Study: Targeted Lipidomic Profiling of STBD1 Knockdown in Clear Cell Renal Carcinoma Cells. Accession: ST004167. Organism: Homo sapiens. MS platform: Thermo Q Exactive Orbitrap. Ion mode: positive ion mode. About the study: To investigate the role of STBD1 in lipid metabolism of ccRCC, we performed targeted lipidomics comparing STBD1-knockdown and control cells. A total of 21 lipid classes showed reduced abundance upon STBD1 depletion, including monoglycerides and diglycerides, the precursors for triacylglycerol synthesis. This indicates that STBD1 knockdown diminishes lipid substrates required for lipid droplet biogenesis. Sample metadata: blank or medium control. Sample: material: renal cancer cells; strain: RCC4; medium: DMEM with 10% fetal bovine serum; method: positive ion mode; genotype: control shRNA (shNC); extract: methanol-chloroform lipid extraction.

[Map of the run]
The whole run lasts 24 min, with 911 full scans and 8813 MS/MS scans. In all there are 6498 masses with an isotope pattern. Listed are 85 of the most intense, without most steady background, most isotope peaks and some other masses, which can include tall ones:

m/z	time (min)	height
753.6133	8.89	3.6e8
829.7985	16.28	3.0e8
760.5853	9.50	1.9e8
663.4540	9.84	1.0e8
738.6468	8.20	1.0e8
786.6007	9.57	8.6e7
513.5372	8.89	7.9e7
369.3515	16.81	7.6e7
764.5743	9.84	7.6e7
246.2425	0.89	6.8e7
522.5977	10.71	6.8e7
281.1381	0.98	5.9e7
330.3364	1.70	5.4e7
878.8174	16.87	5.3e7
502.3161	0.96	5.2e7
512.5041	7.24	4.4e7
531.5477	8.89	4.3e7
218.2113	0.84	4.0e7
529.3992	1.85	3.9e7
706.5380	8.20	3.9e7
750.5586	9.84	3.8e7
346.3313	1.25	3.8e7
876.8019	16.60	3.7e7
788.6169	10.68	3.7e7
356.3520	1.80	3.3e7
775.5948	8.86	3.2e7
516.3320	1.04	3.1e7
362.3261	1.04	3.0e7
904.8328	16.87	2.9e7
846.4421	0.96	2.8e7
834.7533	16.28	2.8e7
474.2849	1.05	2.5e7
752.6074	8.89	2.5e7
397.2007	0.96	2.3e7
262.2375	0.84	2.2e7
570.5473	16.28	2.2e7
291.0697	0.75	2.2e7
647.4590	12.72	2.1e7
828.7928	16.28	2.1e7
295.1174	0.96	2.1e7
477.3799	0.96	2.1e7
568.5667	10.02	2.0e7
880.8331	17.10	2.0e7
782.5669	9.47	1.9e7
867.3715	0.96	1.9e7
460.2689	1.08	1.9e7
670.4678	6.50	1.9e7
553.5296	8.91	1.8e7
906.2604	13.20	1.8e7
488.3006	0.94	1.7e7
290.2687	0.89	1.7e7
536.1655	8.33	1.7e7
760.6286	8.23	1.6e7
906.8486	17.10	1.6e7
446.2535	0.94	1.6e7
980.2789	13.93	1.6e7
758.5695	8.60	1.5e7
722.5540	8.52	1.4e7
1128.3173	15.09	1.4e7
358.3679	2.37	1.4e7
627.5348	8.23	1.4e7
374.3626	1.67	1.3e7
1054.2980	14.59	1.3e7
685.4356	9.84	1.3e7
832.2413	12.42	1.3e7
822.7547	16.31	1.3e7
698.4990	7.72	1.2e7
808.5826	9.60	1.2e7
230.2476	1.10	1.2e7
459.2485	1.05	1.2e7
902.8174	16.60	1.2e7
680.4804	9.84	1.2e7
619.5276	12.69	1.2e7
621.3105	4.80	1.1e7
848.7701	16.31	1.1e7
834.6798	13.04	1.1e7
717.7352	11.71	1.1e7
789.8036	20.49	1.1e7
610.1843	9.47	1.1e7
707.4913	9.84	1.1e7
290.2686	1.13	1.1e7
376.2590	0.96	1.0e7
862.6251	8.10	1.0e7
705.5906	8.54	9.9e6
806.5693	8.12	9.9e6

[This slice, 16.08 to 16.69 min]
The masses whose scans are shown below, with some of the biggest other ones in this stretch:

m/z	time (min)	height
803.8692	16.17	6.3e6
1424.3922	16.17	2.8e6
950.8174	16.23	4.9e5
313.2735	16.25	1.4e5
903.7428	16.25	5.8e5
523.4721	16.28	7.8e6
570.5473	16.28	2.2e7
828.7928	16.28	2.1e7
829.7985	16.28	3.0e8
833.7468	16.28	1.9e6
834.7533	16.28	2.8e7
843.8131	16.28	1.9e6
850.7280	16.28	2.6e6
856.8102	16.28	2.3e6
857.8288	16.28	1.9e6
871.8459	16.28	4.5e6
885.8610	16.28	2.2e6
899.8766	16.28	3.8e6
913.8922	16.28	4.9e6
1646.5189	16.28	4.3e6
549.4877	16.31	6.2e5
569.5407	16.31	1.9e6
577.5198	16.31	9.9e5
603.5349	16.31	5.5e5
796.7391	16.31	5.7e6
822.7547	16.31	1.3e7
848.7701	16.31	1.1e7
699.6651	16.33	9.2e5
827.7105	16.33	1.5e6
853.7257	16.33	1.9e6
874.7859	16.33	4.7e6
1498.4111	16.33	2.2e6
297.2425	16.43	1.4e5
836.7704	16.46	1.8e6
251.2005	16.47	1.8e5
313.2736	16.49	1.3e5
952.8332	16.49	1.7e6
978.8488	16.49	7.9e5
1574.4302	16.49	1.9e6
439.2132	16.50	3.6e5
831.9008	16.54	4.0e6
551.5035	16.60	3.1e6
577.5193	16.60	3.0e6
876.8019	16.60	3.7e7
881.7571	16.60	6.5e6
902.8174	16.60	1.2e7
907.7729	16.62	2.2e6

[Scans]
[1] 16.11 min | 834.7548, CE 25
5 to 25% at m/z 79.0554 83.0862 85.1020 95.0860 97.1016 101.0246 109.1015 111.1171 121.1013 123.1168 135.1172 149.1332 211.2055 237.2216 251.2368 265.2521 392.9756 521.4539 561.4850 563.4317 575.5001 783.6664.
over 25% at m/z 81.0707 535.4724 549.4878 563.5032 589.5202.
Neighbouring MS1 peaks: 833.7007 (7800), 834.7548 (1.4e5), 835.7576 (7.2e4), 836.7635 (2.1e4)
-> [M+NH4]+ of TG 49:2, C52H96O6 (rule-based lipid annotation). Sum composition; the individual chains are not resolved.
Assigned peaks: 79.0554: C6H7+; 81.0707: C6H9+; 83.0862: C6H11+; 85.1020: C6H13+; 95.0860: C7H11+; 97.1016: C7H13+; 101.0246: C4H5O3+; 109.1015: C8H13+; 111.1171: C8H15+; 121.1013: C9H13+; 123.1168: C9H15+; 135.1172: C10H15+; 149.1332: C11H17+; 589.5202: C38H69O4+

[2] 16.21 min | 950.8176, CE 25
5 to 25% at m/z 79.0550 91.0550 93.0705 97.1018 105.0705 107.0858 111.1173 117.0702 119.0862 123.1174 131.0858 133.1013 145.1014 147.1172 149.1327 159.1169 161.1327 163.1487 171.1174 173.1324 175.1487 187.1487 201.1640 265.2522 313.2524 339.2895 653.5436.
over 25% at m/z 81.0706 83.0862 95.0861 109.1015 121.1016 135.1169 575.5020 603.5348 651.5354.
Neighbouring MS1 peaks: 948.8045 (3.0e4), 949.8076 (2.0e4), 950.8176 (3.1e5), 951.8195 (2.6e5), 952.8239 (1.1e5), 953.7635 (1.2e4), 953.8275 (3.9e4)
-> [M+NH4]+ of TG 58:7, C61H104O6 (rule-based lipid annotation).
Assigned peaks: 79.0550: C6H7+; 81.0706: C6H9+; 83.0862: C6H11+; 91.0550: C7H7+; 93.0705: C7H9+; 95.0861: C7H11+; 97.1018: C7H13+; 105.0705: C8H9+; 107.0858: C8H11+; 109.1015: C8H13+; 111.1173: C8H15+; 117.0702: C9H9+; 119.0862: C9H11+; 121.1016: C9H13+; 123.1174: C9H15+; 131.0858: C10H11+; 133.1013: C10H13+; 135.1169: C10H15+; 145.1014: C11H13+; 147.1172: C11H15+; 149.1327: C11H17+; 159.1169: C12H15+; 161.1327: C12H17+; 163.1487: C12H19+; 171.1174: C13H15+; 175.1487: C13H19+; 187.1487: C14H19+; 201.1640: C15H21+; 653.5436: C42H71NO4+•

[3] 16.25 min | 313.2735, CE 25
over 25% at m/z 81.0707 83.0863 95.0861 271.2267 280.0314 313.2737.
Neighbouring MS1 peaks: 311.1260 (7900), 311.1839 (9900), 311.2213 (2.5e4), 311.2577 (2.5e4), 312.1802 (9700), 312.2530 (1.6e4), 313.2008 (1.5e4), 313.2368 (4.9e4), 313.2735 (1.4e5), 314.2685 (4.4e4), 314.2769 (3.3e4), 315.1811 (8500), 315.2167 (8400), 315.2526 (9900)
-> Tentative composition C19H37O3+.

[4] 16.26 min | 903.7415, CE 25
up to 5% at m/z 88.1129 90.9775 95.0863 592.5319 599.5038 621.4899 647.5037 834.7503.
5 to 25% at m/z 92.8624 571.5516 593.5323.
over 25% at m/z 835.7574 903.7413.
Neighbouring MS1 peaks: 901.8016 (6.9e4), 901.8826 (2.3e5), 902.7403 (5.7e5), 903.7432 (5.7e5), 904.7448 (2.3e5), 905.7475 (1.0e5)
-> Tentative composition C57H100NaO6+.
Assigned peaks: 593.5323: C41H69O2+; 903.7413: precursor

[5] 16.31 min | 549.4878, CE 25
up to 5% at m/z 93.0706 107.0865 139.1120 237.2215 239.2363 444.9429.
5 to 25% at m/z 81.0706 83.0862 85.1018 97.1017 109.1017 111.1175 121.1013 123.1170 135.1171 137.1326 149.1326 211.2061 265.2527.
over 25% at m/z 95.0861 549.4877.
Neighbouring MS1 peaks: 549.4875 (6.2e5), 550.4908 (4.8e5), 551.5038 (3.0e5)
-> Composition C35H65O4+; not identified further. Class: Glycerolipids.
Assigned peaks: 81.0706: C6H9+; 83.0862: C6H11+; 85.1018: C6H13+; 93.0706: C7H9+; 95.0861: C7H11+; 97.1017: C7H13+; 107.0865: C8H11+; 109.1017: C8H13+; 111.1175: C8H15+; 121.1013: C9H13+; 123.1170: C9H15+; 135.1171: C10H15+; 137.1326: C10H17+; 139.1120: C9H15O+; 149.1326: C11H17+; 211.2061: C14H27O+; 549.4877: precursor

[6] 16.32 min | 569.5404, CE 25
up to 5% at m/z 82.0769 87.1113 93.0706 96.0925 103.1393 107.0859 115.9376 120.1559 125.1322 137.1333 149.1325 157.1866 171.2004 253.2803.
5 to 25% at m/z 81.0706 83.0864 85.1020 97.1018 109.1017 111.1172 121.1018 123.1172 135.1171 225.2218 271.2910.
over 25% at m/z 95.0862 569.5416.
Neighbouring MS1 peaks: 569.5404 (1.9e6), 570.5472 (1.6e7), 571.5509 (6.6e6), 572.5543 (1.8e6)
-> Fragments with one fitting formula: 137.1333 C10H17+, 135.1171 C10H15+, 123.1172 C9H15+, 121.1018 C9H13+, 111.1172 C8H15+, 109.1017 C8H13+, 107.0859 C8H11+, 97.1018 C7H13+, 95.0862 C7H11+, 93.0706 C7H9+, 85.1020 C6H13+, 83.0864 C6H11+, 81.0706 C6H9+.

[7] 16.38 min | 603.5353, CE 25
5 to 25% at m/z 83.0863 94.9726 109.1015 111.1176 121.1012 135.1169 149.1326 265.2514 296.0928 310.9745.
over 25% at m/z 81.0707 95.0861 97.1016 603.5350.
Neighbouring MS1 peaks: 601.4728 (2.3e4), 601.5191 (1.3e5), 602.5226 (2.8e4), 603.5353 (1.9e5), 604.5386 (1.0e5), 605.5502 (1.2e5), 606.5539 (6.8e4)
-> Likely formula C39H72O5 ([M+H-H2O]+, ion C39H71O4+). Class: Glycerolipids.
Assigned peaks: 81.0707: C6H9+; 83.0863: C6H11+; 95.0861: C7H11+; 97.1016: C7H13+; 109.1015: C8H13+; 111.1176: C8H15+; 121.1012: C9H13+; 135.1169: C10H15+; 149.1326: C11H17+; 603.5350: precursor

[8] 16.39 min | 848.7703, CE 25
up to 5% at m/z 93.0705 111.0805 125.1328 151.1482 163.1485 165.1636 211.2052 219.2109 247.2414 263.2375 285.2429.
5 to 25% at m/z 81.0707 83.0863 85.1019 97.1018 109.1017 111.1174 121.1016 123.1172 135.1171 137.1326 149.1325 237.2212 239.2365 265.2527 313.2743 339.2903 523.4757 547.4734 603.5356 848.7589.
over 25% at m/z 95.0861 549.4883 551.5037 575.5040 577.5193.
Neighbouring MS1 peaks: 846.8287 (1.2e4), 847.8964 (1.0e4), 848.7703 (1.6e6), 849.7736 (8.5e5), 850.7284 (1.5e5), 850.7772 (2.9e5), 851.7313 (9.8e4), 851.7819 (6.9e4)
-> triacylglycerol; TG 50:2; C53H98O6; [M+NH4]+.
Assigned peaks: 81.0707: C6H9+; 83.0863: C6H11+; 85.1019: C6H13+; 95.0861: C7H11+; 97.1018: C7H13+; 109.1017: C8H13+; 111.1174: C8H15+; 121.1016: C9H13+; 123.1172: C9H15+; 135.1171: C10H15+; 137.1326: C10H17+; 149.1325: C11H17+; 151.1482: C11H19+; 313.2743: C19H37O3+; 339.2903: C21H39O3+; 523.4757: C33H63O4+; 547.4734: C35H63O4+

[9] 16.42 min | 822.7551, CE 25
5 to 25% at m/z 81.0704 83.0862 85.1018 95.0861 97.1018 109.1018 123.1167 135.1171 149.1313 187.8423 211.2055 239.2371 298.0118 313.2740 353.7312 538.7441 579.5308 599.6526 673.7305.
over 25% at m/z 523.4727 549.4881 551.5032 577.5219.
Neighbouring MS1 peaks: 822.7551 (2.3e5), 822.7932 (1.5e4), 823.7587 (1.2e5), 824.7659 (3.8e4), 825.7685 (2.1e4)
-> [M+NH4]+ of TG 48:1, C51H96O6 (rule-based lipid annotation).
Assigned peaks: 81.0704: C6H9+; 83.0862: C6H11+; 85.1018: C6H13+; 95.0861: C7H11+; 97.1018: C7H13+; 109.1018: C8H13+; 123.1167: C9H15+; 135.1171: C10H15+; 577.5219: C37H69O4+; 599.6526: C43H83+

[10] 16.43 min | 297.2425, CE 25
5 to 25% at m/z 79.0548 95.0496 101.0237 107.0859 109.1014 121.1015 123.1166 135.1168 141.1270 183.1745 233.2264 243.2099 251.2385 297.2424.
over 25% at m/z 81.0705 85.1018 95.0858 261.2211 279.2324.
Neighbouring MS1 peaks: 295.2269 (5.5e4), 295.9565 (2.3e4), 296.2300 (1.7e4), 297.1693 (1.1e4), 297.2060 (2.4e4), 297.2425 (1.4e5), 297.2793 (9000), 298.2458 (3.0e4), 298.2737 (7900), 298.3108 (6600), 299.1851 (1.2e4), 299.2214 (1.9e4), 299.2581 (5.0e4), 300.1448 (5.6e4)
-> Composition C18H33O3+; not identified further.
Assigned peaks: 79.0548: C6H7+; 81.0705: C6H9+; 85.1018: C6H13+; 95.0496: C6H7O+; 95.0858: C7H11+; 101.0237: C4H5O3+; 107.0859: C8H11+; 109.1014: C8H13+; 121.1015: C9H13+; 123.1166: C9H15+; 135.1168: C10H15+; 183.1745: C12H23O+; 251.2385: C17H31O+ (loss of CH2O2); 279.2324: C18H31O2+ (loss of H2O); 297.2424: precursor

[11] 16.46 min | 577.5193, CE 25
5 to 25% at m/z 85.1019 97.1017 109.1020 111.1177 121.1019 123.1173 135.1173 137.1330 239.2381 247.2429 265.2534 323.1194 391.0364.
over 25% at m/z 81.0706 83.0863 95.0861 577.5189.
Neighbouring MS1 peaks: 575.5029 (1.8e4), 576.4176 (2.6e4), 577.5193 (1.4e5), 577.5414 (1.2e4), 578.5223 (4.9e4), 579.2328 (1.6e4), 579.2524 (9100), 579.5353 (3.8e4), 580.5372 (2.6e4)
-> Composition C37H69O4+; not identified further. Class: Glycerolipids.
Assigned peaks: 81.0706: C6H9+; 83.0863: C6H11+; 85.1019: C6H13+; 95.0861: C7H11+; 97.1017: C7H13+; 109.1020: C8H13+; 111.1177: C8H15+; 121.1019: C9H13+; 123.1173: C9H15+; 135.1173: C10H15+; 137.1330: C10H17+; 239.2381: C16H31O+; 247.2429: C18H31+; 265.2534: C18H33O+; 577.5189: precursor

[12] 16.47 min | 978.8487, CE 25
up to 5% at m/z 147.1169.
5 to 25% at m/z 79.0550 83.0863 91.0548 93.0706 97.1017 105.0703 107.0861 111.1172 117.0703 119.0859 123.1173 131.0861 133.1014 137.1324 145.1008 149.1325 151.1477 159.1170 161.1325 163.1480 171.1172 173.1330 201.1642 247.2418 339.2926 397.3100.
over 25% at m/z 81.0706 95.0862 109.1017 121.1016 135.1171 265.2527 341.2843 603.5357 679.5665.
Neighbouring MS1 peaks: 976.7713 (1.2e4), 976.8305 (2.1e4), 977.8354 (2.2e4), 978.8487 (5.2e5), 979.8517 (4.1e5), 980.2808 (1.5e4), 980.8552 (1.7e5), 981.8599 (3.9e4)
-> Lipid: TG 60:7 (C63H108O6, [M+NH4]+). Sum composition; the individual chains are not resolved.
Assigned peaks: 79.0550: C6H7+; 81.0706: C6H9+; 83.0863: C6H11+; 91.0548: C7H7+; 93.0706: C7H9+; 95.0862: C7H11+; 97.1017: C7H13+; 105.0703: C8H9+; 107.0861: C8H11+; 109.1017: C8H13+; 111.1172: C8H15+; 117.0703: C9H9+; 119.0859: C9H11+; 121.1016: C9H13+; 123.1173: C9H15+; 131.0861: C10H11+; 133.1014: C10H13+; 135.1171: C10H15+; 137.1324: C10H17+; 147.1169: C11H15+; 149.1325: C11H17+; 159.1170: C12H15+; 161.1325: C12H17+; 171.1172: C13H15+; 173.1330: C13H17+; 201.1642: C15H21+

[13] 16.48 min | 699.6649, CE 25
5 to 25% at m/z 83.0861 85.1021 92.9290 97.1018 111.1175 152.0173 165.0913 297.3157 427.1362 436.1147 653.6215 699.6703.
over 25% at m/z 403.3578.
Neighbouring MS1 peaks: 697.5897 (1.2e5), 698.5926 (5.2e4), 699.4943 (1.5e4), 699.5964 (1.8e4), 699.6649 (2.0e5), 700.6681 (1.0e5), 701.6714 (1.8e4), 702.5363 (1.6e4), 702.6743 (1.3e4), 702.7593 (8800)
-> Formula only (level 4): C47H86O3, [M+H]+.
Assigned peaks: 83.0861: C6H11+; 85.1021: C6H13+; 97.1018: C7H13+; 111.1175: C8H15+; 165.0913: C10H13O2+; 403.3578: C27H47O2+; 699.6703: precursor

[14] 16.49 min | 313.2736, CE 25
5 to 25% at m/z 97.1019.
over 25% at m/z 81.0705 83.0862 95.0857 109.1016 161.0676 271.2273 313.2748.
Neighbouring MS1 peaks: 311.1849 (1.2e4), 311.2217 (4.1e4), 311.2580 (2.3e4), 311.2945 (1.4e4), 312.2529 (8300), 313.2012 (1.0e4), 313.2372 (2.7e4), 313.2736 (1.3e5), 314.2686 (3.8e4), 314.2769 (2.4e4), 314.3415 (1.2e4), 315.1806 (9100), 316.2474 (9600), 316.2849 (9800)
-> Composition C19H37O3+; not identified further. Class: Glycerolipids. Possibly formed in the source.
Assigned peaks: 81.0705: C6H9+; 83.0862: C6H11+; 95.0857: C7H11+; 97.1019: C7H13+; 109.1016: C8H13+; 271.2273: C16H31O3+ (loss of C3H6); 313.2748: precursor

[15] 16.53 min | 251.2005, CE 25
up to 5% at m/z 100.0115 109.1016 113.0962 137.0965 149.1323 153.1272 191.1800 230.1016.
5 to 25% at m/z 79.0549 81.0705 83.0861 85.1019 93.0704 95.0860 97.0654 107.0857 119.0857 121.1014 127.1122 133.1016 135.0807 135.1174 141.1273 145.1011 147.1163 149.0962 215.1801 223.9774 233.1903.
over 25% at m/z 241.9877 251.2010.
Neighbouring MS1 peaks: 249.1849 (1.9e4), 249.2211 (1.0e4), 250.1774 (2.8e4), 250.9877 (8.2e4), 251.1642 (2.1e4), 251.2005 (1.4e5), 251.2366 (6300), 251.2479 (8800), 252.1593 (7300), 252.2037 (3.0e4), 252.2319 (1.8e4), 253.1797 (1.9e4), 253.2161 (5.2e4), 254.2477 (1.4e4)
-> Composition C16H27O2+; not identified further.

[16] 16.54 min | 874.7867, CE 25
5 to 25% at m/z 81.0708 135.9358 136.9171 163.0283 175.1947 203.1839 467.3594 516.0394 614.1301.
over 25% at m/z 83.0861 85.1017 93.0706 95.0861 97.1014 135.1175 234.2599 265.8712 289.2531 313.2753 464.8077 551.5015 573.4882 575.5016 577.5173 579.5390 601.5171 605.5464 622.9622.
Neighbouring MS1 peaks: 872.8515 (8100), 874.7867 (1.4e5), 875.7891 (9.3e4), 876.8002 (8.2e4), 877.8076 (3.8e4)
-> Composition C55H104NO6+; not identified further.

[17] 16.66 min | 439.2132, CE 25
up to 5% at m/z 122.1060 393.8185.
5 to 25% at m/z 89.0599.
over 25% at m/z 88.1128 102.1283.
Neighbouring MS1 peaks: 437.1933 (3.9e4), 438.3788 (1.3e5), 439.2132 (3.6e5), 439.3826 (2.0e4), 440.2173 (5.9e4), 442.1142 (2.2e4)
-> Ranked ion formulas (unconfirmed): C27H27N4O2+ 0.61. If right, neutral C27H26N4O2, [M+H]+. Assuming C27H27N4O2+: assigned ions: 102.1283 C6H16N+, 88.1128 C5H14N+.

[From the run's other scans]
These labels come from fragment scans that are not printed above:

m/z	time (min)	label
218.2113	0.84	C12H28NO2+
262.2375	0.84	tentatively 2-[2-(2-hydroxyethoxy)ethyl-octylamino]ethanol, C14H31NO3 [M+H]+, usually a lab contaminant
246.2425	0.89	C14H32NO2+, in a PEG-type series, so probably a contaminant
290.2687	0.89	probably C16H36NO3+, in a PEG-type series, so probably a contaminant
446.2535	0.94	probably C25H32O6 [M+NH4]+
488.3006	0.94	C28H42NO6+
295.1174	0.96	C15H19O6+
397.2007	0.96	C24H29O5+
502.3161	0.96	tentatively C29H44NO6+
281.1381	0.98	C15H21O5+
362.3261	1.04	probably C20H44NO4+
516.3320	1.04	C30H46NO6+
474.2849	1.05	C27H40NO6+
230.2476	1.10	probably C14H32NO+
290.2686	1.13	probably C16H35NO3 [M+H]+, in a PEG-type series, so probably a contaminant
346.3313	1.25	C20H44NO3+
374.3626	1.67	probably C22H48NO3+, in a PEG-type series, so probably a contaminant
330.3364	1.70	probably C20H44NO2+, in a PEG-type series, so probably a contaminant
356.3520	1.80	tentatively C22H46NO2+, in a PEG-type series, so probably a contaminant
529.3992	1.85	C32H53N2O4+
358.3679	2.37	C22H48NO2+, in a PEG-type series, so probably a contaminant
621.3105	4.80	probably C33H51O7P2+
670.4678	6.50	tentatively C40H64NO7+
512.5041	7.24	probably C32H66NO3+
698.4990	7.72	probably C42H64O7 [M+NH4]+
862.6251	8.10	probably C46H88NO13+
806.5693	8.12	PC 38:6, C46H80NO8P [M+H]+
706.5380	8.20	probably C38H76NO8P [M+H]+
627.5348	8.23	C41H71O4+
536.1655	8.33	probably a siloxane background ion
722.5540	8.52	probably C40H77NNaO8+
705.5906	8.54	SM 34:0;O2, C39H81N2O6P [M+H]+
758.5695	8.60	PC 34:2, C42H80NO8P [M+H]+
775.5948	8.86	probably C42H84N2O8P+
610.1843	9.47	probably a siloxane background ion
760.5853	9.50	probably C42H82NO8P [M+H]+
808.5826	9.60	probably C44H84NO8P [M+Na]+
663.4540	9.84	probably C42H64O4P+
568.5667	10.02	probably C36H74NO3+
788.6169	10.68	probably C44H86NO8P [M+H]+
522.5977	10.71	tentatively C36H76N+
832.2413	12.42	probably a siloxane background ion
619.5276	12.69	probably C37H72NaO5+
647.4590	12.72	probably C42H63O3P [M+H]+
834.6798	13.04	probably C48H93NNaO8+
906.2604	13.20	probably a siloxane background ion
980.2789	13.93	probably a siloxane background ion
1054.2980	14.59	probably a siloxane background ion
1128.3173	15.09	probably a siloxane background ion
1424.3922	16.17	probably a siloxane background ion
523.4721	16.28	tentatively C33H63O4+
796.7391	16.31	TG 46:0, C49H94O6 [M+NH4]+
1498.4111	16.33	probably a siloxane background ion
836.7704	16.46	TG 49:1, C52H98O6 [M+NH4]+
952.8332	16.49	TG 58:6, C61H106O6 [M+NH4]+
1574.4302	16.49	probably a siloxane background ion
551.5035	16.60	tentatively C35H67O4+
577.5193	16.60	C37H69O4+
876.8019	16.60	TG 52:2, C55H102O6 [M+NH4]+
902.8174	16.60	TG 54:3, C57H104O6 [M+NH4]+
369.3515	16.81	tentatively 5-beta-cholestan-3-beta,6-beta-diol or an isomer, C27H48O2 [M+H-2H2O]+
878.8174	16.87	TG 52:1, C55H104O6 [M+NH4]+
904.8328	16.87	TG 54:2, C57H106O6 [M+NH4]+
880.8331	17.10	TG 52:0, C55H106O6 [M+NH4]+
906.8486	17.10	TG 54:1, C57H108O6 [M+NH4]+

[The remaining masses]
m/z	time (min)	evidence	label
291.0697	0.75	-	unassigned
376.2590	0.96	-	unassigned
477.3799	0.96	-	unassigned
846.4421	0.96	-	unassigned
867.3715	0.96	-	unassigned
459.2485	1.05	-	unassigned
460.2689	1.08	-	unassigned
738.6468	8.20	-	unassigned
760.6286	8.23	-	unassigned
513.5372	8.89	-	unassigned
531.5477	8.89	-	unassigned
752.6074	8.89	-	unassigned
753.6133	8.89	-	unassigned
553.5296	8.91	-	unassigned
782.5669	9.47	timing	probably [M+Na]+ of the molecule that gives 760.5853 (C42H82NO8P)
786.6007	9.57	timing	probably [M+H]+ of the molecule that gives 808.5826 (C44H84NO8P)
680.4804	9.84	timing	probably [M+NH4]+ of the molecule that gives 663.4540 (C42H63O4P)
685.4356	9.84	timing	probably [M+Na]+ of the molecule that gives 663.4540 (C42H63O4P)
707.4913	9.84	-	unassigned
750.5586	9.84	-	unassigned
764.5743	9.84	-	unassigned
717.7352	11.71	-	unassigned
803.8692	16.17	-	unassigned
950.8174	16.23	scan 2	TG 58:7, C61H104O6 [M+NH4]+
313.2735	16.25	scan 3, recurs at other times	tentatively C19H37O3+ (perhaps background, or a peak's tail)
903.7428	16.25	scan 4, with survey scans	probably an isotope peak of 902.7419, and not the ion that its scan alone suggests
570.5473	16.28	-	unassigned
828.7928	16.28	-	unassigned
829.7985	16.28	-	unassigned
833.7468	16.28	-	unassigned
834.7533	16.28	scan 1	TG 49:2, C52H96O6 [M+NH4]+
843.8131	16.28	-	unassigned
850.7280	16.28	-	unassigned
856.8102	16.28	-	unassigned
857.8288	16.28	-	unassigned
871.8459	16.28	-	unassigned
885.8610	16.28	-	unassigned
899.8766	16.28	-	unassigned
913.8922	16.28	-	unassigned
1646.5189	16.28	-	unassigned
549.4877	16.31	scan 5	C35H65O4+
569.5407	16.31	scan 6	unassigned
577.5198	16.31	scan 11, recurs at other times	C37H69O4+ (perhaps background, or a peak's tail)
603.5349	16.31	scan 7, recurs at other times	probably C39H72O5 [M+H-H2O]+ (perhaps background, or a peak's tail)
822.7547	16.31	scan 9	TG 48:1, C51H96O6 [M+NH4]+
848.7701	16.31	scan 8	TG 50:2, C53H98O6 [M+NH4]+
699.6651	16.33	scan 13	probably C47H86O3 [M+H]+
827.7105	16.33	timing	probably [M+Na]+ of the molecule that gives 822.7547 (TG 48:1)
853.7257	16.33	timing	probably [M+Na]+ of the molecule that gives 848.7701 (TG 50:2)
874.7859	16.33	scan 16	probably C55H104NO6+
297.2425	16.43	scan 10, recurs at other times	C18H33O3+ (perhaps background, or a peak's tail)
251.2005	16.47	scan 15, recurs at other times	probably C16H27O2+ (perhaps background, or a peak's tail)
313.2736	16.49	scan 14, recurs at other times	C19H37O3+ (perhaps background, or a peak's tail)
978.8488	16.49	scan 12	TG 60:7, C63H108O6 [M+NH4]+
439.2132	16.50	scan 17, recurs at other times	unassigned (perhaps background, or a peak's tail)
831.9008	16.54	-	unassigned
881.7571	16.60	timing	probably [M+Na]+ of the molecule that gives 876.8019 (TG 52:2)
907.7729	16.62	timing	probably [M+Na]+ of the molecule that gives 902.8174 (TG 54:3)
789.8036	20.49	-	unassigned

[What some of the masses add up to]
- At 9.50 min, 2 masses probably come from one molecule, C42H82NO8P: 760.5853 [M+H]+ and 782.5669 [M+Na]+.
- At 9.60 min, 2 masses probably come from one molecule, C44H84NO8P: 808.5826 [M+Na]+ and 786.6007 [M+H]+.
- At 9.84 min, 3 masses probably come from one molecule, C42H63O4P: 663.4540 [M+H]+, 685.4356 [M+Na]+ and 680.4804 [M+NH4]+.
- At 16.31 min, 2 masses probably come from one molecule, TG 48:1 (C51H96O6): 822.7547 [M+NH4]+ and 827.7105 [M+Na]+.
- At 16.31 min, 2 masses probably come from one molecule, TG 50:2 (C53H98O6): 848.7701 [M+NH4]+ and 853.7257 [M+Na]+.
- At 16.60 min, 2 masses probably come from one molecule, TG 52:2 (C55H102O6): 876.8019 [M+NH4]+ and 881.7571 [M+Na]+.
- At 16.60 min, 2 masses probably come from one molecule, TG 54:3 (C57H104O6): 902.8174 [M+NH4]+ and 907.7729 [M+Na]+.